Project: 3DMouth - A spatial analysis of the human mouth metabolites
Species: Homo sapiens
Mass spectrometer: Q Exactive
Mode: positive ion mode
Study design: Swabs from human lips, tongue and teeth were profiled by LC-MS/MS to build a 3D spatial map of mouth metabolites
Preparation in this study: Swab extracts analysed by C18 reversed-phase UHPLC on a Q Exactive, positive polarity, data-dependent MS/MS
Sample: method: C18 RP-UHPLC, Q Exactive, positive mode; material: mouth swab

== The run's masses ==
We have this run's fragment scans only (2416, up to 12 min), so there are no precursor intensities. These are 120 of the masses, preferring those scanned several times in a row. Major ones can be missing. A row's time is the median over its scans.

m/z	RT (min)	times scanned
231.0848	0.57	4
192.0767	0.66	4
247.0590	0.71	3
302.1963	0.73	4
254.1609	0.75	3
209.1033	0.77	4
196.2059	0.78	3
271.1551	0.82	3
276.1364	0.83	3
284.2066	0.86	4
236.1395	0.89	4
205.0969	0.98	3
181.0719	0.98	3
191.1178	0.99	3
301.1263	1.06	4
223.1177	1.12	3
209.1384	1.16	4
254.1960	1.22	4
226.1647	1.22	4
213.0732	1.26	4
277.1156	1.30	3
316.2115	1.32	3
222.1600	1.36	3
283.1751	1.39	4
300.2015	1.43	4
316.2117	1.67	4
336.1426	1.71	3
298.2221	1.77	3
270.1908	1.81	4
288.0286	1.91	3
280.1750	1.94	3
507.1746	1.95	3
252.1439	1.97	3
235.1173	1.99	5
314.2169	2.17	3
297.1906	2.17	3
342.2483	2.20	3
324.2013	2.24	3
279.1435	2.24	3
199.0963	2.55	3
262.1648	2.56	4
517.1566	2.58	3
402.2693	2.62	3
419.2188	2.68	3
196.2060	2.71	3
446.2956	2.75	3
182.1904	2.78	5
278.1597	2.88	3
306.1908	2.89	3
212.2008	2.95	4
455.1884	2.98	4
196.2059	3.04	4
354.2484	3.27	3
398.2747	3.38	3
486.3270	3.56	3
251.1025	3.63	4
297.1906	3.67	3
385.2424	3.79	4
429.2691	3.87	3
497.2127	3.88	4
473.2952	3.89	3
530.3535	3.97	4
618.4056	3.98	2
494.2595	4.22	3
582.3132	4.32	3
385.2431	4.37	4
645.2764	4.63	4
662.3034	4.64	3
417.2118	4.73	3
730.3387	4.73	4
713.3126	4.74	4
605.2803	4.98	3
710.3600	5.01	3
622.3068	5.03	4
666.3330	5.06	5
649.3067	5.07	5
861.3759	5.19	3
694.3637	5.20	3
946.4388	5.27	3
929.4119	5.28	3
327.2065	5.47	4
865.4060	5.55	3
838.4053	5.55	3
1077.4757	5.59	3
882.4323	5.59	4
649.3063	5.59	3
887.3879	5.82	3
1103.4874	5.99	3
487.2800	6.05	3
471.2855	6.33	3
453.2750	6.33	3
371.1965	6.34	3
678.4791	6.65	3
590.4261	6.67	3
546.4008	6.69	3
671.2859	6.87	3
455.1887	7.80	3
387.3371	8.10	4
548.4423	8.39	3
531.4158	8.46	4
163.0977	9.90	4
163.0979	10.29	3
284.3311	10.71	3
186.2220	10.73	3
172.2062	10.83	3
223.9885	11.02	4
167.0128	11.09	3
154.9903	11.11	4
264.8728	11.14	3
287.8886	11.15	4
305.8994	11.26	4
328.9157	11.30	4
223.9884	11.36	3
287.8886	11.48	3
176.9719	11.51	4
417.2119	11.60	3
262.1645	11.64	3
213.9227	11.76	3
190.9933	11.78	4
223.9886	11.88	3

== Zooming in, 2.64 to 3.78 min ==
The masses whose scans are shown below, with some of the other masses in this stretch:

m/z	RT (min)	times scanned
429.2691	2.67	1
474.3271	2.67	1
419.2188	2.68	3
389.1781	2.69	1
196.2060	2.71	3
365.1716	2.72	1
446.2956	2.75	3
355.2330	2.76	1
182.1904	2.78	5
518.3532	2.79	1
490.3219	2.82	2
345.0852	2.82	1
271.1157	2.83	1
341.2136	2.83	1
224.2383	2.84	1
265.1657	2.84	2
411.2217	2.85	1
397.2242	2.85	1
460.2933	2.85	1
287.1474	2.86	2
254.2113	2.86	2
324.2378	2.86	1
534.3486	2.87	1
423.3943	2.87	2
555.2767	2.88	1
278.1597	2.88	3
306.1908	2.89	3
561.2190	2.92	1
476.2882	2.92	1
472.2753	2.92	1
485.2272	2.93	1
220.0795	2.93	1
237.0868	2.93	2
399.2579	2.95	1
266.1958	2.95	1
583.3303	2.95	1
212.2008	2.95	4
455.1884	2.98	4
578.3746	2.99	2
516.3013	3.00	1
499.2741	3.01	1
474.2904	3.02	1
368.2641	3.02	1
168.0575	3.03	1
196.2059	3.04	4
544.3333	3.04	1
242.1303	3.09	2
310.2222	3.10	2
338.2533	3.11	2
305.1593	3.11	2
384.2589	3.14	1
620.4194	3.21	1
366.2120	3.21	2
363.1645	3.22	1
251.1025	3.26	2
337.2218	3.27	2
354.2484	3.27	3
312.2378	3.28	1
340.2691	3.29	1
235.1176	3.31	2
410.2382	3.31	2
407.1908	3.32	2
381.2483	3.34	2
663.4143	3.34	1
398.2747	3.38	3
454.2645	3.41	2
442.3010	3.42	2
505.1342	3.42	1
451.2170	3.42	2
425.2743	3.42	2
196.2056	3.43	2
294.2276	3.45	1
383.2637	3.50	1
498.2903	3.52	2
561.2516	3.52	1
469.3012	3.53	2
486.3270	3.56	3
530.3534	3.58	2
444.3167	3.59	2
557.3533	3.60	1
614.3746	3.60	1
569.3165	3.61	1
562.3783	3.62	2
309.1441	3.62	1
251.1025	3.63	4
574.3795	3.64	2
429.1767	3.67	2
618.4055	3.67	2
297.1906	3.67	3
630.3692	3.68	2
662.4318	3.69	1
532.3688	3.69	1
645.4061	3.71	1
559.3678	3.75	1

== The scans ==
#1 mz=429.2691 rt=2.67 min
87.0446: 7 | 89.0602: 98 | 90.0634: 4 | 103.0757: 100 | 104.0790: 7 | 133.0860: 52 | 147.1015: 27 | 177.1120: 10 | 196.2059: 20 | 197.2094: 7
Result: [M+H]+ of C19H40O10, probably nonaethylene glycol monomethyl ether, COCCOCCOCCOCCOCCOCCOCCOCCOCCO.
Peak assignments: 87.0446 C4H7O2+; 89.0602 C4H9O2+; 103.0757 C5H11O2+; 147.1015 C7H15O3+; 177.1120 C8H17O4+
Structure candidates for C19H40O10 [M+H]+, most likely first: nonaethylene glycol monomethyl ether, COCCOCCOCCOCCOCCOCCOCCOCCOCCO 76%; none of these 24%

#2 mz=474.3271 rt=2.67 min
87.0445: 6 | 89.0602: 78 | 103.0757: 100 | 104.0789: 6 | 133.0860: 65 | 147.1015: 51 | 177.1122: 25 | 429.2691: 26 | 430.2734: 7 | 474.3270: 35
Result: C21H48NO10+; most likely C21H44O10 as [M+NH4]+. No structure assigned. Class: Organooxygen compounds. This scan alone may not settle the call.
Peak assignments: 87.0445 C4H7O2+; 89.0602 C4H9O2+; 103.0757 C5H11O2+; 147.1015 C7H15O3+; 177.1122 C8H17O4+; 429.2691 C19H41O10+ loss of C2H7N; 474.3270 C21H48NO10+ (precursor)

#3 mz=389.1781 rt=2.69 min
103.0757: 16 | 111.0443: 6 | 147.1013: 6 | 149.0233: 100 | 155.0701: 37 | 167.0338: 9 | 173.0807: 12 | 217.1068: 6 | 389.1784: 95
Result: Ranked ion formulas (unconfirmed): C22H29O4S+ 0.63. If C22H29O4S+: assigned product ions: 217.1068 C14H17S+, 167.0338 C8H7O4+, 149.0233 C8H5O3+, 147.1013 C7H15O3+, 111.0443 C6H7O2+, 103.0757 C5H11O2+. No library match.

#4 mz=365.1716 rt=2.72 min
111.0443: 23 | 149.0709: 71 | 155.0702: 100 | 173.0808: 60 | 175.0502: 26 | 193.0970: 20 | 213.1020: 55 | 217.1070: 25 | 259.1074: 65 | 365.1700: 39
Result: C18H25N2O6+; most likely C18H24N2O6 as [M+H]+. No structure assigned.
Peak assignments: 111.0443 C6H7O2+; 149.0709 C8H9N2O+; 175.0502 C9H7N2O2+ loss of C9H18O4; 193.0970 C10H13N2O2+ loss of C8H12O4; 213.1020 C13H13N2O+ loss of C5H12O5; 217.1070 C10H17O5+ loss of C8H8N2O; 259.1074 C14H15N2O3+ loss of C4H10O3; 365.1700 C18H25N2O6+ (precursor)

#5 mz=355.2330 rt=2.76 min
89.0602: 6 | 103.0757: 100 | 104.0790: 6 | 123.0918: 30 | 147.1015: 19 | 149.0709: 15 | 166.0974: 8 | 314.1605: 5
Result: [M+H]+ of C16H34O8; best candidate, uncertain: COCCOCCOCCOCCOCCOCCOCCOC.
Peak assignments: 89.0602 C4H9O2+; 103.0757 C5H11O2+; 147.1015 C7H15O3+
Structure candidates for C16H34O8 [M+H]+, most likely first: COCCOCCOCCOCCOCCOCCOCCOC 67%; none of these 33%

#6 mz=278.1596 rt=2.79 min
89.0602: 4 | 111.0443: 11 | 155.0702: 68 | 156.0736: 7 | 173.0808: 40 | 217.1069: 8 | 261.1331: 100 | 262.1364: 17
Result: [M+NH4]+ of C12H20O6; best candidate, uncertain: 1,4,7,10-tetraoxacyclohexadecane-11,16-dione, O=C1CCCCC(=O)OCCOCCOCCO1.
Peak assignments: 89.0602 C4H9O2+ loss of C8H15NO4; 111.0443 C6H7O2+; 217.1069 C10H17O5+ loss of C2H7NO; 261.1331 C12H21O6+ loss of NH3
Structure candidates for C12H20O6 [M+NH4]+, most likely first: 1,4,7,10-tetraoxacyclohexadecane-11,16-dione, O=C1CCCCC(=O)OCCOCCOCCO1 61%; none of these 39%

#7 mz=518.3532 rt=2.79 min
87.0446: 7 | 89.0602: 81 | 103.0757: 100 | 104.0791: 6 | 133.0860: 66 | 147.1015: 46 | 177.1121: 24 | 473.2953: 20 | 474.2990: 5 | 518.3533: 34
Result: Neutral losses: C2H7N to 473.2953. Low-mass fragments fit 89.0602 C4H9O2+, 87.0446 C4H7O2+. Ranked ion formulas (unconfirmed): C27H52NO6S+ 0.13. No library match.

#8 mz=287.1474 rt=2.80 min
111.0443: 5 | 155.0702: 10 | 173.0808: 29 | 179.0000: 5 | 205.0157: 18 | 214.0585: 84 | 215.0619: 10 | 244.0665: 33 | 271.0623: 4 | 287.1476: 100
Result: Ion formula probably C13H20N4NaO2+. Another ion of the same compound would help confirm this.
Peak assignments: 111.0443 C6H7O2+ loss of C7H13N4Na; 214.0585 C9H9N3NaO2+ loss of C4H11N; 287.1476 C13H20N4NaO2+ (precursor)

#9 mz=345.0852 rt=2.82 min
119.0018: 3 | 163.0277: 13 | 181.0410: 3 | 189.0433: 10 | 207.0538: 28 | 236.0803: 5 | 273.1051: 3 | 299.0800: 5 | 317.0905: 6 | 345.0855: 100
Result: Neutral losses: CO to 317.0905, CH2O2 to 299.0800. Ranked ion formulas (unconfirmed): C12H17N4O6S+ 0.09. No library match.

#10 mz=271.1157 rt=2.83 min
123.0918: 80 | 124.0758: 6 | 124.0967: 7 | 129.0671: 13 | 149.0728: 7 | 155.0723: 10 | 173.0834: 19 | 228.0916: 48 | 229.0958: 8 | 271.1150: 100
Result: The ion is C11H20NaO6+. Another ion of the same compound would help confirm this.

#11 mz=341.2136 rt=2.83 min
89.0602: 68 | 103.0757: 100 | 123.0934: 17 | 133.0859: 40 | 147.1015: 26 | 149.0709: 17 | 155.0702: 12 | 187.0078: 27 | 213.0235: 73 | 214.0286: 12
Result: C15H33O8+; most likely C15H32O8 as [M+H]+. No structure assigned.
Peak assignments: 89.0602 C4H9O2+; 103.0757 C5H11O2+; 147.1015 C7H15O3+ loss of C8H18O5
Structure candidates for C15H32O8 [M+H]+, most likely first: CC(O)COCCOCCOCCOCCOCCOCCO 8%; OCCCOCCOCCOCCOCCOCCOCCO 5%; COCCOCCOCCOCCOCCOCCOCCO 4%; none of these 83%

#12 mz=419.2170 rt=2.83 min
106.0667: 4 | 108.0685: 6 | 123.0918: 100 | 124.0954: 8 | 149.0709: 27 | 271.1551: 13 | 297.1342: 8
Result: [M+H]+ of C23H26N6O2; a weak lead is Cc1ccc(NC(=O)NC(C)c2ccccn2)cc1NC(=O)NC(C)c1ccccn1 or something close to it.
Peak assignments: 106.0667 C7H8N+; 123.0918 C7H11N2+; 149.0709 C8H9N2O+; 271.1551 C15H19N4O+ loss of C8H8N2O; 297.1342 C16H17N4O2+ loss of C7H10N2

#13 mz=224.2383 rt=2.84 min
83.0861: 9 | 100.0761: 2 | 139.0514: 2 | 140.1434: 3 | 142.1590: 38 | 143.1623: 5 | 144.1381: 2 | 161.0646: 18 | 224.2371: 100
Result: C15H30N+; most likely C15H29N as [M+H]+. No structure assigned.
Peak assignments: 83.0861 C6H11+ loss of C9H19N; 140.1434 C9H18N+ loss of C6H12; 142.1590 C9H20N+ loss of C6H10; 224.2371 C15H30N+ (precursor)

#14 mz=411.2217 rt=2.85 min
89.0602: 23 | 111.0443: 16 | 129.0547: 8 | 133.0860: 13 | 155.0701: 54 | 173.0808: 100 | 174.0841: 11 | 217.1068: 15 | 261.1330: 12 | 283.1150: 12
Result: [M+H]+ of C18H34O10; a weak lead is O=C(O)CCCCC(=O)OCCOCCOCCOCCOCCOCCO or something close to it.
Peak assignments: 89.0602 C4H9O2+; 111.0443 C6H7O2+; 129.0547 C6H9O3+; 217.1068 C10H17O5+ loss of C8H18O5; 261.1330 C12H21O6+ loss of C6H14O4
Structure candidates for C18H34O10 [M+H]+, most likely first: O=C(O)CCCCC(=O)OCCOCCOCCOCCOCCOCCO 37%; bis[2-[2-(2-hydroxyethoxy)ethoxy]ethyl] hexanedioate, O=C(CCCCC(=O)OCCOCCOCCO)OCCOCCOCCO 14%; none of these 49%

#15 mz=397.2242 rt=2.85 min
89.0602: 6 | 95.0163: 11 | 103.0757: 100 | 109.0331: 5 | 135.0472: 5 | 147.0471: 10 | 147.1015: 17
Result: Ion formula probably C22H29N4O3+. Another ion of the same compound would help confirm this.
Peak assignments: 103.0757 C5H11O2+; 147.1015 C7H15O3+

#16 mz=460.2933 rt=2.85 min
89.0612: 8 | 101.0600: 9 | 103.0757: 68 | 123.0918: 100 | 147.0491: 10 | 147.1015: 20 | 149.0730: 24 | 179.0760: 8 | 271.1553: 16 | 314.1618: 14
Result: Low-mass fragments fit 123.0918 C7H11N2+, 89.0612 C4H9O2+. No formula scored well. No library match.

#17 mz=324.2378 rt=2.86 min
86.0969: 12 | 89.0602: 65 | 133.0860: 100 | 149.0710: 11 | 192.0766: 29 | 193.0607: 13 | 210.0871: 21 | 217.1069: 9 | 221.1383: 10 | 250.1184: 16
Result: Ion formula probably C15H34NO6+. Another ion of the same compound would help confirm this.
Peak assignments: 86.0969 C5H12N+; 89.0602 C4H9O2+; 221.1383 C10H21O5+ loss of C5H13NO

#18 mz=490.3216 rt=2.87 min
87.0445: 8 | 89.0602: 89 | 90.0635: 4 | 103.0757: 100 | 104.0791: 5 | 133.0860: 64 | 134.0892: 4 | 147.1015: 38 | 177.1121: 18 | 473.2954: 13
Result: [M+NH4]+ of C21H44O11, probably COCCOCCOCCOCCOCCOCCOCCOCCOCCOCCO.
Peak assignments: 87.0445 C4H7O2+; 89.0602 C4H9O2+; 103.0757 C5H11O2+; 147.1015 C7H15O3+; 177.1121 C8H17O4+; 473.2954 C21H45O11+ loss of NH3
Structure candidates for C21H44O11 [M+NH4]+, most likely first: COCCOCCOCCOCCOCCOCCOCCOCCOCCOCCO 75%; none of these 25%

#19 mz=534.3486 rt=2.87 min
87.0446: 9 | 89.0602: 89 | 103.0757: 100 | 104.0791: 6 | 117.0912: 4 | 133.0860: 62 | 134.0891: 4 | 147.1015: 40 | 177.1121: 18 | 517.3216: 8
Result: [M+NH4]+ of C23H48O12, probably COCCOCCOCCOCCOCCOCCOCCOCCOCCOCCOCCO. Class: Organooxygen compounds.
Peak assignments: 87.0446 C4H7O2+; 89.0602 C4H9O2+; 103.0757 C5H11O2+; 117.0912 C6H13O2+; 147.1015 C7H15O3+; 177.1121 C8H17O4+; 517.3216 C23H49O12+ loss of NH3
Structure candidates for C23H48O12 [M+NH4]+, most likely first: COCCOCCOCCOCCOCCOCCOCCOCCOCCOCCOCCO 77%; none of these 23%

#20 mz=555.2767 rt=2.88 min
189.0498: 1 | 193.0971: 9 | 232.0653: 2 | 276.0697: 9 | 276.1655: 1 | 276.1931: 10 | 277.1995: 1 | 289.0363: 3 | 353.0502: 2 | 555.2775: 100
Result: Appears at about the same time as scan 19, and together they fit one molecule, C23H48O12, as [M+NH4]+ there and [M+K]+ here. [M+K]+ of C23H48O12; best candidate, uncertain: COCCOCCOCCOCCOCCOCCOCCOCCOCCOCCOCCO. Class: Organooxygen compounds. Another ion of the same compound would help confirm this.
Peak assignments: 232.0653 C15H13K+•; 555.2775 C23H48KO12+ (precursor)

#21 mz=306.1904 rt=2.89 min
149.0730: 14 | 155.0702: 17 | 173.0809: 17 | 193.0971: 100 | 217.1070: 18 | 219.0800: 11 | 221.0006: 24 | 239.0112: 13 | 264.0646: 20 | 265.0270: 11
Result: Ion formula probably C14H28NO6+. This scan alone may not settle the call. Much of the strong signal is not assigned to this ion.

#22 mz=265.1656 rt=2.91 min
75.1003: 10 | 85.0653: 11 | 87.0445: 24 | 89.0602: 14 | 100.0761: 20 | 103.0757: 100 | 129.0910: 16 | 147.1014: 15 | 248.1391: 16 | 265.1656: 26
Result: Ion formula probably C13H21N4O2+. This scan alone may not settle the call.
Peak assignments: 85.0653 C5H9O+ loss of C8H12N4O; 87.0445 C4H7O2+ loss of C9H14N4; 100.0761 C5H10NO+ loss of C8H11N3O; 103.0757 C5H11O2+ loss of C8H10N4; 129.0910 C7H13O2+ loss of C6H8N4; 248.1391 C13H18N3O2+ loss of NH3; 265.1656 C13H21N4O2+ (precursor)

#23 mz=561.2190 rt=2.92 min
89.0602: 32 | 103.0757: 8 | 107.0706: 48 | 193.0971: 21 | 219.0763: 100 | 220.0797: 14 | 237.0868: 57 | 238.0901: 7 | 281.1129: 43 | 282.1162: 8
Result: Low-mass fragments fit 107.0706 C4H11O3+, 89.0602 C4H9O2+. No formula scored well. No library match.

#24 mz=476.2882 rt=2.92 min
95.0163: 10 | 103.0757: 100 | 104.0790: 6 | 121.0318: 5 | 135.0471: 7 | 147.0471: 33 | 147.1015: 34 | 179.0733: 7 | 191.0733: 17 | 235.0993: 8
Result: Ion formula probably C20H46NO9S+.
Peak assignments: 95.0163 C2H7O2S+; 103.0757 C5H11O2+; 121.0318 C4H9O2S+; 135.0471 C5H11O2S+; 147.0471 C6H11O2S+; 147.1015 C7H15O3+; 191.0733 C8H15O3S+; 235.0993 C10H19O4S+

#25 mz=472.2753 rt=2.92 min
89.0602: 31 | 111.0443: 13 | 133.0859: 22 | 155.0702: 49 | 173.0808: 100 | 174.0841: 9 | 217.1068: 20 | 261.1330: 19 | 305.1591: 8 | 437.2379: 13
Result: [M+NH4]+ of C20H38O11; a weak lead is O=C(O)CCCCC(=O)OCCOCCOCCOCCOCCOCCOCCO or something close to it.
Peak assignments: 89.0602 C4H9O2+; 111.0443 C6H7O2+; 217.1068 C10H17O5+; 437.2379 C20H37O10+ loss of H2O + NH3
Structure candidates for C20H38O11 [M+NH4]+, most likely first: O=C(O)CCCCC(=O)OCCOCCOCCOCCOCCOCCOCCO 42%; none of these 58%

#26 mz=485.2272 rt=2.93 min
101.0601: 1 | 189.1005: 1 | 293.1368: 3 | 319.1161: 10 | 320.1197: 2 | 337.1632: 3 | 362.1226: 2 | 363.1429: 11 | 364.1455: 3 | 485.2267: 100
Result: C25H30N6NaO3+; most likely C25H30N6O3 as [M+Na]+. No structure assigned.
Peak assignments: 101.0601 C5H9O2+; 189.1005 C9H14N2NaO+; 319.1161 C16H16N4NaO2+ loss of C9H14N2O; 337.1632 C17H22N4NaO2+ loss of C8H8N2O; 362.1226 C17H17N5NaO3+ loss of C8H13N; 363.1429 C18H20N4NaO3+ loss of C7H10N2; 485.2267 C25H30N6NaO3+ (precursor)

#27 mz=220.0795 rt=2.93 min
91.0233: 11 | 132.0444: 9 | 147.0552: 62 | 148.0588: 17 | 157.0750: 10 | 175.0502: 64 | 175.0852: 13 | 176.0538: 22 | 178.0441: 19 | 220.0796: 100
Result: The ion is C11H11N2O3+. What was isolated is the M+1 isotope of that ion.

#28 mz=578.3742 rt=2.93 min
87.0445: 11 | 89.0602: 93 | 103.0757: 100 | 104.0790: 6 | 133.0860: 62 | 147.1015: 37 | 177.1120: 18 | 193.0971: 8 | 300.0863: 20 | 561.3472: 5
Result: [M+NH4]+ of C25H52O13, probably COCCOCCOCCOCCOCCOCCOCCOCCOCCOCCOCCOCCO.
Peak assignments: 87.0445 C4H7O2+; 89.0602 C4H9O2+; 103.0757 C5H11O2+; 147.1015 C7H15O3+; 177.1120 C8H17O4+; 561.3472 C25H53O13+ loss of NH3
Structure candidates for C25H52O13 [M+NH4]+, most likely first: COCCOCCOCCOCCOCCOCCOCCOCCOCCOCCOCCOCCO 70%; none of these 30%

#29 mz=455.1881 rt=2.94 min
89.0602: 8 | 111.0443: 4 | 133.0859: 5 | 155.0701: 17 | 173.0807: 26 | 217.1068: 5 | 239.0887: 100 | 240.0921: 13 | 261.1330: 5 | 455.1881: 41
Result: Ion formula probably C20H32NaO10+.
Peak assignments: 89.0602 C4H9O2+; 111.0443 C6H7O2+; 239.0887 C10H16NaO5+; 455.1881 C20H32NaO10+ (precursor)

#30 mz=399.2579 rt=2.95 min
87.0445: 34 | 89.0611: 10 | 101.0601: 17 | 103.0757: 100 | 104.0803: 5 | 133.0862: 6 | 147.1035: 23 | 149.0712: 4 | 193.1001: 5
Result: [M+H]+ of C18H38O9; best candidate, uncertain: COCCOCCOCCOCCOCCOCCOCCOCCOC.
Peak assignments: 87.0445 C4H7O2+; 89.0611 C4H9O2+; 101.0601 C5H9O2+; 103.0757 C5H11O2+
Structure candidates for C18H38O9 [M+H]+, most likely first: COCCOCCOCCOCCOCCOCCOCCOCCOC 55%; none of these 45%

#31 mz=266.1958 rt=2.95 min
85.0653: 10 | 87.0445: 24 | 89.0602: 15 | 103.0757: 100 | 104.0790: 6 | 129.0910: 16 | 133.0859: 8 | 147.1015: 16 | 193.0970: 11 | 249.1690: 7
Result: Ion formula probably C12H28NO5+.
Peak assignments: 85.0653 C5H9O+; 87.0445 C4H7O2+; 89.0602 C4H9O2+ loss of C8H19NO3; 103.0757 C5H11O2+ loss of C7H17NO3; 129.0910 C7H13O2+; 147.1015 C7H15O3+ loss of C5H13NO2; 249.1690 C12H25O5+ loss of NH3
Structure candidates for C12H24O5 [M+NH4]+, most likely first: 3-[2-[2-[2-(2-methoxyethoxy)ethoxy]ethoxy]ethoxy]prop-1-ene, C=CCOCCOCCOCCOCCOC 28%; none of these 72%

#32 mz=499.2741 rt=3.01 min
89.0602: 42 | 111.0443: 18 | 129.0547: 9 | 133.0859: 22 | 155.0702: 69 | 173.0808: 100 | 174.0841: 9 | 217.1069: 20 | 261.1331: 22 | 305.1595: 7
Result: [M+H]+ of C22H42O12; a weak lead is O=C(O)CCCCC(=O)OCCOCCOCCOCCOCCOCCOCCOCCO or something close to it.
Peak assignments: 89.0602 C4H9O2+; 111.0443 C6H7O2+; 129.0547 C6H9O3+; 217.1069 C10H17O5+; 261.1331 C12H21O6+; 305.1595 C14H25O7+ loss of C8H18O5
Structure candidates for C22H42O12 [M+H]+, most likely first: O=C(O)CCCCC(=O)OCCOCCOCCOCCOCCOCCOCCOCCO 40%; O=C(CCCCC(=O)OCCOCCOCCOCCO)OCCOCCOCCOCCO 4%; none of these 56%

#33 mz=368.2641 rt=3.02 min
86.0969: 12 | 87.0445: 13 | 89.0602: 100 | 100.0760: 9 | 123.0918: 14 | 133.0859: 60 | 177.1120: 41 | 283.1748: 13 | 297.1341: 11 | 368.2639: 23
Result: Low-mass fragments fit 123.0918 C7H11N2+, 89.0602 C4H9O2+, 87.0445 C4H7O2+, 86.0969 C5H12N+. Ranked ion formulas (unconfirmed): C17H38NO7+ 0.38. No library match.

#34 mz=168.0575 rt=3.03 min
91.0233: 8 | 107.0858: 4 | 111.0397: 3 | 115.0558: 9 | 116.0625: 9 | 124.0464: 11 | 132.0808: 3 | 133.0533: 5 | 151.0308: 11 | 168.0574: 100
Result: Ion formula probably C9H11ClN+. May be an in-source fragment.

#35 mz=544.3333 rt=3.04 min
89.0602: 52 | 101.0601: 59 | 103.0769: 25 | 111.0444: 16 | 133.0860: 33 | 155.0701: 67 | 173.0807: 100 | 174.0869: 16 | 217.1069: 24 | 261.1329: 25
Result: [M+NH4]+ of C24H46O12; a weak lead is CCOCCOCCOCCOCCOCCOCCOCCOCCOC(=O)CCCCC(=O)O or something close to it.
Peak assignments: 89.0602 C4H9O2+; 101.0601 C5H9O2+; 103.0769 C5H11O2+; 111.0444 C6H7O2+; 217.1069 C10H17O5+; 261.1329 C12H21O6+
Structure candidates for C24H46O12 [M+NH4]+, most likely first: CCOCCOCCOCCOCCOCCOCCOCCOCCOC(=O)CCCCC(=O)O 37%; none of these 63%

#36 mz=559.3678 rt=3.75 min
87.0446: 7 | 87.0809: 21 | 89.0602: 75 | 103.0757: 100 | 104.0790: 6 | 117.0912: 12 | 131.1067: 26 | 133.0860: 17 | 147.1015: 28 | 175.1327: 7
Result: Ion formula probably C26H55O12+.
Peak assignments: 87.0446 C4H7O2+; 87.0809 C5H11O+; 89.0602 C4H9O2+; 103.0757 C5H11O2+; 117.0912 C6H13O2+; 131.1067 C7H15O2+; 147.1015 C7H15O3+; 175.1327 C9H19O3+
Structure candidates for C26H54O12 [M+H]+, most likely first: COCCOCCOCCOCCOCCOCCOCCOCCOCCOCCOCCOC(C)C 24%; CCCOCCOCCOCCOCCOCCOCCOCCOCCOCCOCCOCCOC 16%; none of these 60%

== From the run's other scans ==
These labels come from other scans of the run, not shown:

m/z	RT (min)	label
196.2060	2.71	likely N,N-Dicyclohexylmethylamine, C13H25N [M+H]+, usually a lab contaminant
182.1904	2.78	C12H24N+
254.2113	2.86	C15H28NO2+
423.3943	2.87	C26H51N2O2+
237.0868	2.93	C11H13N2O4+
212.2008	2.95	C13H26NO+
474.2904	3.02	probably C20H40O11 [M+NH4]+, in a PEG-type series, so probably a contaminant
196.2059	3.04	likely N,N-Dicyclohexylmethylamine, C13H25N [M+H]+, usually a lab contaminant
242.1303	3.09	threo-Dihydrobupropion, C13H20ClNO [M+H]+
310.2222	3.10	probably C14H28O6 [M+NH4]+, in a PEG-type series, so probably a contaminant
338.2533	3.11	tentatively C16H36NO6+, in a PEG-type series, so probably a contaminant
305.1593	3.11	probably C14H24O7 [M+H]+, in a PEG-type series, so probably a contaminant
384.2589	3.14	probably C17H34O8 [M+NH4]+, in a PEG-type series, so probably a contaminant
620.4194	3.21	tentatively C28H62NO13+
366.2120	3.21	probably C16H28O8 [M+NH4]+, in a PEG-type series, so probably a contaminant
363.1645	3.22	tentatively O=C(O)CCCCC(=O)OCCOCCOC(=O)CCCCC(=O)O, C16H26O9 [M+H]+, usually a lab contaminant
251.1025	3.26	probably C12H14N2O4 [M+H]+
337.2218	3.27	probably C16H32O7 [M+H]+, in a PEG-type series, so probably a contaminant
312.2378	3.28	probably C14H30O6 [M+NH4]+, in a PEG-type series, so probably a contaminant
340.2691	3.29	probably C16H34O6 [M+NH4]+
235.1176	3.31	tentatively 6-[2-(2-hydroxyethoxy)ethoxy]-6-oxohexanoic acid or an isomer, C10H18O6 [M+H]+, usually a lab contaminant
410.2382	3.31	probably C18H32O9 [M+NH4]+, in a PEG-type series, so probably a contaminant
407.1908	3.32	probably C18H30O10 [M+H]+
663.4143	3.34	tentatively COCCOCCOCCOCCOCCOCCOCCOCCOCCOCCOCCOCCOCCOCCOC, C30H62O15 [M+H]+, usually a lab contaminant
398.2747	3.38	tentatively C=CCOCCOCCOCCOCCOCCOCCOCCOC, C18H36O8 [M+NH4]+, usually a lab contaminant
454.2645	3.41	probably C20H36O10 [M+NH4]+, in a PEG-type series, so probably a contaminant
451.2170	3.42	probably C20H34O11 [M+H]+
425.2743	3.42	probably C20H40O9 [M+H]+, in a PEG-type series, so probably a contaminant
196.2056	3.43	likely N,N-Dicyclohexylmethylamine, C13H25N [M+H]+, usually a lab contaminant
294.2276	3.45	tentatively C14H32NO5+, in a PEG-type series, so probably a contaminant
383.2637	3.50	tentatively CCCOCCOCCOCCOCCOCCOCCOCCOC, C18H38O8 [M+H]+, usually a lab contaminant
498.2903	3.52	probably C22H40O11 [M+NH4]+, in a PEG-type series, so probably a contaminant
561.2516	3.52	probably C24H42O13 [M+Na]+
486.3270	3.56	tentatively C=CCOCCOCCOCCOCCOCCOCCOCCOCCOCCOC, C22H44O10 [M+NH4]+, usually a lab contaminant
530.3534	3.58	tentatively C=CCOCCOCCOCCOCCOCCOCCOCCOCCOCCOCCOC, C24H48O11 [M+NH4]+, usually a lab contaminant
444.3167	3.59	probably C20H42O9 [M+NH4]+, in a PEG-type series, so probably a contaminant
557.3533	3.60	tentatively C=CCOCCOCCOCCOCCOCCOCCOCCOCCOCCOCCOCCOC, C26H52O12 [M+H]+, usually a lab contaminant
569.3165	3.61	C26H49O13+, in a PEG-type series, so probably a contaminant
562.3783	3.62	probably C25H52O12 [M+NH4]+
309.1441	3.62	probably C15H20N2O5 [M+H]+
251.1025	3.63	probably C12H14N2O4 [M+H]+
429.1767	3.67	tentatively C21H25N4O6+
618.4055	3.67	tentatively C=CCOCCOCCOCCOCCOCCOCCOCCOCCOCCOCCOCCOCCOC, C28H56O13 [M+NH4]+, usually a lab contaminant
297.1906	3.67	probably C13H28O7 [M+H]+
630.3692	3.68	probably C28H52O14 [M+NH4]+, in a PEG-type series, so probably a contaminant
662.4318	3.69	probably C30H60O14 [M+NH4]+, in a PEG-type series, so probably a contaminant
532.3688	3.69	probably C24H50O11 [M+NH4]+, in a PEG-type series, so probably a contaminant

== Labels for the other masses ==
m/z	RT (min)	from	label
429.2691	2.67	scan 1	likely nonaethylene glycol monomethyl ether, C19H40O10 [M+H]+, usually a lab contaminant
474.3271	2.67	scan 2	probably C21H44O10 [M+NH4]+
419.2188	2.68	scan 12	tentatively Cc1ccc(NC(=O)NC(C)c2ccccn2)cc1NC(=O)NC(C)c1ccccn1 or an isomer, C23H26N6O2 [M+H]+
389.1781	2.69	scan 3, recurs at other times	not assigned (perhaps background, or a peak's tail)
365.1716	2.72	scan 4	probably C18H24N2O6 [M+H]+
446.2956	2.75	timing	probably [M+NH4]+ of the molecule that gives 429.2691 (likely nonaethylene glycol monomethyl ether), usually a lab contaminant
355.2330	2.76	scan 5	tentatively COCCOCCOCCOCCOCCOCCOCCOC, C16H34O8 [M+H]+, usually a lab contaminant
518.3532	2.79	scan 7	not assigned
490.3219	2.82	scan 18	likely COCCOCCOCCOCCOCCOCCOCCOCCOCCOCCO, C21H44O11 [M+NH4]+, usually a lab contaminant
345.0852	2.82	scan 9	not assigned
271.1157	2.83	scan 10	probably C11H20NaO6+
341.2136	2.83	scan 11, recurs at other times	probably C15H32O8 [M+H]+ (perhaps background, or a peak's tail)
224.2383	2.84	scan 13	probably C15H29N [M+H]+
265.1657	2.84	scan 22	tentatively C13H21N4O2+
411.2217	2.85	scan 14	tentatively O=C(O)CCCCC(=O)OCCOCCOCCOCCOCCOCCO or an isomer, C18H34O10 [M+H]+, usually a lab contaminant
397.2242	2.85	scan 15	tentatively C22H29N4O3+
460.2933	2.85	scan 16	not assigned
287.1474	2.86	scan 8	tentatively C13H20N4NaO2+
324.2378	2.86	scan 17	tentatively C15H34NO6+
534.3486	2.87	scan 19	likely COCCOCCOCCOCCOCCOCCOCCOCCOCCOCCOCCO, C23H48O12 [M+NH4]+, usually a lab contaminant
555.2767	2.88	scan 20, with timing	probably [M+K]+ of the molecule that gives 534.3486 (likely COCCOCCOCCOCCOCCOCCOCCOCCOCCOCCOCCO), usually a lab contaminant
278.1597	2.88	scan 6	tentatively 1,4,7,10-tetraoxacyclohexadecane-11,16-dione, C12H20O6 [M+NH4]+, usually a lab contaminant
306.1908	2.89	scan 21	tentatively C14H28NO6+ (the spectrum may be mixed), in a PEG-type series, so probably a contaminant
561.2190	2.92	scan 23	not assigned
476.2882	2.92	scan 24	tentatively C20H46NO9S+, in a PEG-type series, so probably a contaminant
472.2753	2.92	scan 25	tentatively O=C(O)CCCCC(=O)OCCOCCOCCOCCOCCOCCOCCO or an isomer, C20H38O11 [M+NH4]+, usually a lab contaminant
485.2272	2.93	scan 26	probably C25H30N6O3 [M+Na]+
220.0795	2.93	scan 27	perhaps an isotope peak of C11H11N2O3+
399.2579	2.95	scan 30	tentatively COCCOCCOCCOCCOCCOCCOCCOCCOC, C18H38O9 [M+H]+, usually a lab contaminant
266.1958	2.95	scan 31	tentatively C12H28NO5+, in a PEG-type series, so probably a contaminant
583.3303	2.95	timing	probably [M+Na]+ of the molecule that gives 578.3746 (likely COCCOCCOCCOCCOCCOCCOCCOCCOCCOCCOCCOCCO), usually a lab contaminant
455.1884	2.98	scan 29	tentatively C20H32NaO10+
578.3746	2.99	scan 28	likely COCCOCCOCCOCCOCCOCCOCCOCCOCCOCCOCCOCCO, C25H52O13 [M+NH4]+, usually a lab contaminant
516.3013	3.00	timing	probably [M+NH4]+ of the molecule that gives 499.2741 (tentatively O=C(O)CCCCC(=O)OCCOCCOCCOCCOCCOCCOCCOCCO or an isomer), usually a lab contaminant
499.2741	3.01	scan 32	tentatively O=C(O)CCCCC(=O)OCCOCCOCCOCCOCCOCCOCCOCCO or an isomer, C22H42O12 [M+H]+, usually a lab contaminant
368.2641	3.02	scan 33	not assigned
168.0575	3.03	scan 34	tentatively C9H11ClN+
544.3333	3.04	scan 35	tentatively CCOCCOCCOCCOCCOCCOCCOCCOCCOC(=O)CCCCC(=O)O or an isomer, C24H46O12 [M+NH4]+, usually a lab contaminant
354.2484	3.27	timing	probably [M+NH4]+ of the molecule that gives 337.2218 (C16H32O7), in a PEG-type series, so probably a contaminant
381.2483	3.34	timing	probably [M+H]+ of the molecule that gives 398.2747 (tentatively C=CCOCCOCCOCCOCCOCCOCCOCCOC), usually a lab contaminant
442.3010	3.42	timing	probably [M+NH4]+ of the molecule that gives 425.2743 (C20H40O9), in a PEG-type series, so probably a contaminant
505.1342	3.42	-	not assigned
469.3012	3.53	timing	probably [M+H]+ of the molecule that gives 486.3270 (tentatively C=CCOCCOCCOCCOCCOCCOCCOCCOCCOCCOC), usually a lab contaminant
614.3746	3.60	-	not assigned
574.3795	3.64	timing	probably [M+NH4]+ of the molecule that gives 557.3533 (tentatively C=CCOCCOCCOCCOCCOCCOCCOCCOCCOCCOCCOCCOC), usually a lab contaminant
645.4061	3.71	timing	probably [M+H]+ of the molecule that gives 662.4318 (C30H60O14), in a PEG-type series, so probably a contaminant
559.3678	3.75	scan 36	tentatively C26H55O12+

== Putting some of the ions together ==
- At 2.67 min, 2 masses probably come from one molecule, likely nonaethylene glycol monomethyl ether (C19H40O10), usually a lab contaminant: 429.2691 [M+H]+ and 446.2956 [M+NH4]+.
- At 2.87 min, 2 masses probably come from one molecule, likely COCCOCCOCCOCCOCCOCCOCCOCCOCCOCCOCCO (C23H48O12), usually a lab contaminant: 534.3486 [M+NH4]+ and 555.2767 [M+K]+.
- At 2.99 min, 2 masses probably come from one molecule, likely COCCOCCOCCOCCOCCOCCOCCOCCOCCOCCOCCOCCO (C25H52O13), usually a lab contaminant: 578.3746 [M+NH4]+ and 583.3303 [M+Na]+.
- At 3.01 min, 2 masses probably come from one molecule, tentatively O=C(O)CCCCC(=O)OCCOCCOCCOCCOCCOCCOCCOCCO or an isomer (C22H42O12), usually a lab contaminant: 499.2741 [M+H]+ and 516.3013 [M+NH4]+.
- At 3.27 min, 2 masses probably come from one molecule, C16H32O7, in a PEG-type series, so probably a contaminant: 337.2218 [M+H]+ and 354.2484 [M+NH4]+.
- At 3.38 min, 2 masses probably come from one molecule, tentatively C=CCOCCOCCOCCOCCOCCOCCOCCOC (C18H36O8), usually a lab contaminant: 398.2747 [M+NH4]+ and 381.2483 [M+H]+.
- At 3.42 min, 2 masses probably come from one molecule, C20H40O9, in a PEG-type series, so probably a contaminant: 425.2743 [M+H]+ and 442.3010 [M+NH4]+.
- At 3.56 min, 2 masses probably come from one molecule, tentatively C=CCOCCOCCOCCOCCOCCOCCOCCOCCOCCOC (C22H44O10), usually a lab contaminant: 486.3270 [M+NH4]+ and 469.3012 [M+H]+.
- At 3.60 min, 2 masses probably come from one molecule, tentatively C=CCOCCOCCOCCOCCOCCOCCOCCOCCOCCOCCOCCOC (C26H52O12), usually a lab contaminant: 557.3533 [M+H]+ and 574.3795 [M+NH4]+.
- At 3.69 min, 2 masses probably come from one molecule, C30H60O14, in a PEG-type series, so probably a contaminant: 662.4318 [M+NH4]+ and 645.4061 [M+H]+.